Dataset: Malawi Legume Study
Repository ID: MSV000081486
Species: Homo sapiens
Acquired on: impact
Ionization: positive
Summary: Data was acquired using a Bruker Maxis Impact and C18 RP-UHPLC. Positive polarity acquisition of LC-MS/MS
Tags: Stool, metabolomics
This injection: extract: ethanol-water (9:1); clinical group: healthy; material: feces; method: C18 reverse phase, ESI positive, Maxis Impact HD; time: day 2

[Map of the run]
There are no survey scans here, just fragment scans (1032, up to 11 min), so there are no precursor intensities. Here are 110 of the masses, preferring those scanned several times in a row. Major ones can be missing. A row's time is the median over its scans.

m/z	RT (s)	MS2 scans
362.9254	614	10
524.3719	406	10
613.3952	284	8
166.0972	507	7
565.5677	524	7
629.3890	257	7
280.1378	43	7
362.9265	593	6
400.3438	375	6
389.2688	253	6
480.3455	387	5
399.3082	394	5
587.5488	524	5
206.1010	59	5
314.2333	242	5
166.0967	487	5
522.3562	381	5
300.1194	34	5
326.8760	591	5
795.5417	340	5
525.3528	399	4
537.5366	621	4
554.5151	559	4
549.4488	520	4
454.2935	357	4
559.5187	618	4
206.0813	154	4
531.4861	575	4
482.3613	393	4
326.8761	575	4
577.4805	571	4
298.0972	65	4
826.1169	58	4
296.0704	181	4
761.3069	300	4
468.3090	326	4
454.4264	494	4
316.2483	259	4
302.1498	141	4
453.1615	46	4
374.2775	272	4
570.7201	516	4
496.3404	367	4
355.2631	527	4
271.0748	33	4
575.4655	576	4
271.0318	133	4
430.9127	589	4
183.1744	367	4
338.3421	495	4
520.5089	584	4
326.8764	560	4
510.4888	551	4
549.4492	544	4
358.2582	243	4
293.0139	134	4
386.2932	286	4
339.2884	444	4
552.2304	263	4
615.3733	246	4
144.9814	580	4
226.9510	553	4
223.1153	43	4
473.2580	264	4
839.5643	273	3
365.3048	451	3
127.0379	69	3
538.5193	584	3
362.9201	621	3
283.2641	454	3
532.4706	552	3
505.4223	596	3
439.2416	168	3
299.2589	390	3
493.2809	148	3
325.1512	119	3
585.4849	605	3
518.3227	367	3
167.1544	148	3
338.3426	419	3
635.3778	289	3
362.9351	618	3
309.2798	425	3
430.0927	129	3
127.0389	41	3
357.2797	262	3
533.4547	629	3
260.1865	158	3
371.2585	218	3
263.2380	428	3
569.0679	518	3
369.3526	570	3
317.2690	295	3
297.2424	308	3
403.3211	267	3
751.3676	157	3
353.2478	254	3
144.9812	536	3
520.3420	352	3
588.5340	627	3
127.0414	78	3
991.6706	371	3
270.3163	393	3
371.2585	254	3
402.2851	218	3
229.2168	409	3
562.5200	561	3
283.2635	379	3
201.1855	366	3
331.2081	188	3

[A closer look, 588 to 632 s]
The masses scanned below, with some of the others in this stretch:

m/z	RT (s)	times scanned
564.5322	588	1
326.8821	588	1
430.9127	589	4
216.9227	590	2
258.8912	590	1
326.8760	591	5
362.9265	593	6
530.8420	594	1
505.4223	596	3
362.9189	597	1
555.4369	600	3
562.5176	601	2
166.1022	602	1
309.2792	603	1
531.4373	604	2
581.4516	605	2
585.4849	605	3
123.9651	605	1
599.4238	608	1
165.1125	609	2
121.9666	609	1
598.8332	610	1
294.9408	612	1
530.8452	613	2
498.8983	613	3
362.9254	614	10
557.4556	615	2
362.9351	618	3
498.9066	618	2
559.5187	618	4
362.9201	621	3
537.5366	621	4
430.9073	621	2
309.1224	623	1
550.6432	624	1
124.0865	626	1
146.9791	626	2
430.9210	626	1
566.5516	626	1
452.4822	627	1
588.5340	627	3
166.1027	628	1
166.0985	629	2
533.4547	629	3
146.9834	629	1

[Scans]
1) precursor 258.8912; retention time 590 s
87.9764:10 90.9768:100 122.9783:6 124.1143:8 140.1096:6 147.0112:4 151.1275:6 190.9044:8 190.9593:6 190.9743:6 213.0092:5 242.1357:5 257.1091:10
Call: Likely inorganic or metal-containing ion. (p = 0.80)

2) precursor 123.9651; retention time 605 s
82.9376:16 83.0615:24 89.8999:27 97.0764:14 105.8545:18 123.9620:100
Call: Likely inorganic or metal-containing ion. (p = 0.65)

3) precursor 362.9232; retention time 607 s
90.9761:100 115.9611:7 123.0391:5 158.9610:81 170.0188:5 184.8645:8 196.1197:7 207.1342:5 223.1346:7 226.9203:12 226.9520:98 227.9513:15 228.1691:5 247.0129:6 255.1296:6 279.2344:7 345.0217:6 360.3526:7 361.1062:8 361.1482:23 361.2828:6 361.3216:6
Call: Likely salt cluster ion. (p = 0.80)

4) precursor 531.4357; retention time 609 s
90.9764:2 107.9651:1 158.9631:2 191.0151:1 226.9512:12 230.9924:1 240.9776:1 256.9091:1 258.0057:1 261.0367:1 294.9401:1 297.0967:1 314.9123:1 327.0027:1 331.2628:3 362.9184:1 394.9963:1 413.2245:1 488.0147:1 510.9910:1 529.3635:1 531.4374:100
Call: Best ion formula, uncertain: C32H60NaO4+. This ion alone may not settle the call.

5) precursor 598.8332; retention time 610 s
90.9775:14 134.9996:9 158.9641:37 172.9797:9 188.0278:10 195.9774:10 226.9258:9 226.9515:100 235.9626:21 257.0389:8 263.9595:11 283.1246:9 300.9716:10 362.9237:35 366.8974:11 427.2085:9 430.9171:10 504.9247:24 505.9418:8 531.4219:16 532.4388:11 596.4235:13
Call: Likely inorganic or metal-containing ion. (p = 0.65)

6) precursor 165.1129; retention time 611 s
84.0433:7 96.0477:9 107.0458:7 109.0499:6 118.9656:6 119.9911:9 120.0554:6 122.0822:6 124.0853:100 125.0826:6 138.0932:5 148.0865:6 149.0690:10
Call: Best ion formula, uncertain: C8H13N4+. A better scan would help confirm this. Much of the strong signal is not assigned to this ion.

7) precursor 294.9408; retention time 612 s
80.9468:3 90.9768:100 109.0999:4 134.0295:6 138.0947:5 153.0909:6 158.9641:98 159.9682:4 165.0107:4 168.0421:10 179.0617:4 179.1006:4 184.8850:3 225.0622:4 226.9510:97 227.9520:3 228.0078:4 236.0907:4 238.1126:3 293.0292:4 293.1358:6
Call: Likely salt cluster ion. (p = 0.97)

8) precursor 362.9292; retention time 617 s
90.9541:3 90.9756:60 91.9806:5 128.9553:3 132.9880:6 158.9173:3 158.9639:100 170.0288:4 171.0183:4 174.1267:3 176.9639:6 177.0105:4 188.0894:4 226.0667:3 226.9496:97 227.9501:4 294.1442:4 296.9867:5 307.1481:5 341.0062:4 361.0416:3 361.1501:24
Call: Likely salt cluster ion. (p = 0.80)

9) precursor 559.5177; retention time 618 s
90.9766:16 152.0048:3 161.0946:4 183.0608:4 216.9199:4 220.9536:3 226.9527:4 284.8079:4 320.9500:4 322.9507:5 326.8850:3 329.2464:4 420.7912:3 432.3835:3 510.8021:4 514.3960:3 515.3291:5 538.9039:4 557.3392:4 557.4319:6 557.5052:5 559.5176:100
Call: Best ion formula, uncertain: C34H68N2NaO2+. This ion alone may not settle the call.

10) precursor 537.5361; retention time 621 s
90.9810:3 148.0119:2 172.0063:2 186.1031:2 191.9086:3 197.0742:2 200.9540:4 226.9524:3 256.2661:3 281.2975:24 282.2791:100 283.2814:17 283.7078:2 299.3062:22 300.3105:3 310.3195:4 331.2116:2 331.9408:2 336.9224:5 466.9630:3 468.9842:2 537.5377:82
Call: Ion C34H69N2O2+, likely [M+H]+ of C34H68N2O2; structure open. A better scan would help confirm this. (p = 0.76).
Annotated peaks: m/z 537.5377 C34H69N2O2+ (precursor) | m/z 299.3062 C18H39N2O+ | m/z 282.2791 C18H36NO+
Chance of each structure for C34H68N2O2 [M+H]+: N-[2-(hexadecanoylamino)ethyl]hexadecanamide, CCCCCCCCCCCCCCCC(=O)NCCNC(=O)CCCCCCCCCCCCCCC 0.31 | 2-hexyl-N-[2-(2-hexyldecanoylamino)ethyl]decanamide, CCCCCCCCC(CCCCCC)C(=O)NCCNC(=O)C(CCCCCC)CCCCCCCC 0.04 | other 0.65

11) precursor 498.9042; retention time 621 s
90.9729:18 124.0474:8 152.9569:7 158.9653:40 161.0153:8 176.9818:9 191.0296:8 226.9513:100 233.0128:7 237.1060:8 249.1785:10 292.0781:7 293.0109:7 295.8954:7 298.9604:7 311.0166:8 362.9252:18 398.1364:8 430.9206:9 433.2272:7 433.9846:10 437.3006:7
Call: Likely salt cluster ion. A better scan would help confirm this. (p = 0.77)

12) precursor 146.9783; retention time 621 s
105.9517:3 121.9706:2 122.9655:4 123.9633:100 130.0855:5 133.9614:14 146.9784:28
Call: Likely inorganic or metal-containing ion. (p = 0.80)

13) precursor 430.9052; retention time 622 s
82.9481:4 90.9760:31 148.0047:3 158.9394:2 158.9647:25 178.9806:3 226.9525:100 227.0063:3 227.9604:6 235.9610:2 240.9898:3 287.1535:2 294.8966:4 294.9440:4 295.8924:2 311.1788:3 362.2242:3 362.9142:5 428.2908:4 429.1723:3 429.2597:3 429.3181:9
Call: Likely inorganic or metal-containing ion. (p = 0.80)

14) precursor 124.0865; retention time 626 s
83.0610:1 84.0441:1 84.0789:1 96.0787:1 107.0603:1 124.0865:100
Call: Best ion formula, uncertain: C6H10N3+.

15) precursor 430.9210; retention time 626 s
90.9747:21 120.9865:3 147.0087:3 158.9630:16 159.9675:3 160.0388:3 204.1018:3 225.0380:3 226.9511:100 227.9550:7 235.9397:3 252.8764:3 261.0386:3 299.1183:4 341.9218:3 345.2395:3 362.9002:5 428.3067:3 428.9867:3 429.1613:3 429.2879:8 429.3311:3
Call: Likely inorganic or metal-containing ion. (p = 0.80)

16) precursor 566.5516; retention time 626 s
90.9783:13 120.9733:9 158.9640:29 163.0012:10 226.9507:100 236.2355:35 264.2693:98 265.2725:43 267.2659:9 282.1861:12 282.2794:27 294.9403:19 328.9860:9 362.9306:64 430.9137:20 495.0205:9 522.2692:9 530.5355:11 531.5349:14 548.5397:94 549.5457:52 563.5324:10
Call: ceramide; Cer 36:1;O2; C36H71NO3; [M+H]+. Sum composition; the individual chains are not resolved.
Annotated peaks: m/z 548.5397 C36H70NO2+ (loss of H2O) | m/z 282.2794 C18H36NO+ | m/z 264.2693 C18H34N+

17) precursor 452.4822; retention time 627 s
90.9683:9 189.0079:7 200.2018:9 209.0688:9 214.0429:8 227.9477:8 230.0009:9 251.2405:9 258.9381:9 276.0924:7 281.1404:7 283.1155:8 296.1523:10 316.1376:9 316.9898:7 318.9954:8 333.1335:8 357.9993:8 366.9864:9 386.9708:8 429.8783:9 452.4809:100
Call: Best ion formula, uncertain: C30H62NO+. A better scan would help confirm this.

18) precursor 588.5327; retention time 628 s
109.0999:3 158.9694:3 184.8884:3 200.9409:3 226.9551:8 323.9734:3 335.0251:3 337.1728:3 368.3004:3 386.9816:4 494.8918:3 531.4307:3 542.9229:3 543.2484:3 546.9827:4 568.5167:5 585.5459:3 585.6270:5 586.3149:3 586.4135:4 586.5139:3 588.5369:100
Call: Appears at about the same time as scan 16, and the two masses fit one molecule, C36H71NO3, as [M+H]+ there and [M+Na]+ here. Without that clue: Best ion formula, uncertain: C38H70NO3+. A better scan would help confirm this.

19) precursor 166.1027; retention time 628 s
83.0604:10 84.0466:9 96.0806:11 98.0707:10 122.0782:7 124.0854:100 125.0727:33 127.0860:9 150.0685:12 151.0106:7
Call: Unknown.

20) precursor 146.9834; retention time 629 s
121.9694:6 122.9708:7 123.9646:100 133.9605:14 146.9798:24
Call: Likely inorganic or metal-containing ion. (p = 0.80)

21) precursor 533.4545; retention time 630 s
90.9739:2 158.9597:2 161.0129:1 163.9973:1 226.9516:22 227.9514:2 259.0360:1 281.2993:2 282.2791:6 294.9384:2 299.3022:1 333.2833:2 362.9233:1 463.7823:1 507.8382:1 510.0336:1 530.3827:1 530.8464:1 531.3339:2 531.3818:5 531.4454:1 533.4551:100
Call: Best ion formula, uncertain: C29H61N2O6+. A better scan would help confirm this.

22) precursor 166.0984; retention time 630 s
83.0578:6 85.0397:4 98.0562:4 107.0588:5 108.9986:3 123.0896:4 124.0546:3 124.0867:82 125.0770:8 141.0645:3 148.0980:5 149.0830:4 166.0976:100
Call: Ion C8H12N3O+, likely [M+H]+ of C8H11N3O; structure open. A better scan would help confirm this. (p = 0.74).
Annotated peaks: m/z 166.0976 C8H12N3O+ (precursor) | m/z 124.0867 C6H10N3+ (loss of C2H2O) | m/z 85.0397 C3H5N2O+ (loss of C5H7N)
Chance of each structure for C8H11N3O [M+H]+: N-(2,5-dimethylpyrimidin-4-yl)acetamide, CC(=O)Nc1nc(C)ncc1C (in silico) 0.06 | N-(2,6-dimethylpyrimidin-4-yl)acetamide, CC(=O)Nc1cc(C)nc(C)n1 (in silico) 0.04 | N-(4,6-dimethylpyrimidin-2-yl)acetamide, CC(=O)Nc1nc(C)cc(C)n1 0.04 | other 0.86

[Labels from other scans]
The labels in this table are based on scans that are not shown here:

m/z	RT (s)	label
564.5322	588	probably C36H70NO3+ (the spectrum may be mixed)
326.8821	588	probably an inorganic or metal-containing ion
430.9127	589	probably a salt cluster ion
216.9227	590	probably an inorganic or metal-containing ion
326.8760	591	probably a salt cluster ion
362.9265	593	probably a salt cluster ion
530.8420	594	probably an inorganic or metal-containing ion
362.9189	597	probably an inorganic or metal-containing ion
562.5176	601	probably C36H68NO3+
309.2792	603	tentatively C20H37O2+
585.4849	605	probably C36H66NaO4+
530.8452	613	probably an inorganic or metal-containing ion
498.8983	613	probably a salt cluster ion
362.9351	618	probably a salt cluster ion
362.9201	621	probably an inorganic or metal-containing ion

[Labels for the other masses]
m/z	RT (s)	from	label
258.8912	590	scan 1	probably an inorganic or metal-containing ion
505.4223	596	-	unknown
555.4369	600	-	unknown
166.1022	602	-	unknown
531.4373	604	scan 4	tentatively C32H60NaO4+
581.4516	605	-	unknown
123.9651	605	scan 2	probably an inorganic or metal-containing ion
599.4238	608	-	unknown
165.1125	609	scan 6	tentatively C8H13N4+ (the spectrum may be mixed)
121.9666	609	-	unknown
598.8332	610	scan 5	probably an inorganic or metal-containing ion
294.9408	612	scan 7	probably a salt cluster ion
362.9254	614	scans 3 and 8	probably a salt cluster ion
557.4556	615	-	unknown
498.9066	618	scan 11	probably a salt cluster ion
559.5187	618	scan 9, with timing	probably [M+Na]+ of the molecule that gives 537.5366 (C34H68N2O2)
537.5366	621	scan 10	probably C34H68N2O2 [M+H]+
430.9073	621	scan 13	probably an inorganic or metal-containing ion
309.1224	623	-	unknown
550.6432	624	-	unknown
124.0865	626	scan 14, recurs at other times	tentatively C6H10N3+ (perhaps background, or a peak's tail)
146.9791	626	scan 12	probably an inorganic or metal-containing ion
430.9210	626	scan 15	probably an inorganic or metal-containing ion
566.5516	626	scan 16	Cer 36:1;O2, C36H71NO3 [M+H]+
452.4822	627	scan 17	tentatively C30H62NO+
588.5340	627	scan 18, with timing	tentatively C38H70NO3+, though it may just be [M+Na]+ of the molecule that gives 566.5516 (Cer 36:1;O2)
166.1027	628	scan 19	unknown
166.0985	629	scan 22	probably C8H11N3O [M+H]+
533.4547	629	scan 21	tentatively C29H61N2O6+
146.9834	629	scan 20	probably an inorganic or metal-containing ion

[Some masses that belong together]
- At 621 s, 2 masses probably come from one molecule, C34H68N2O2: 537.5366 [M+H]+ and 559.5187 [M+Na]+.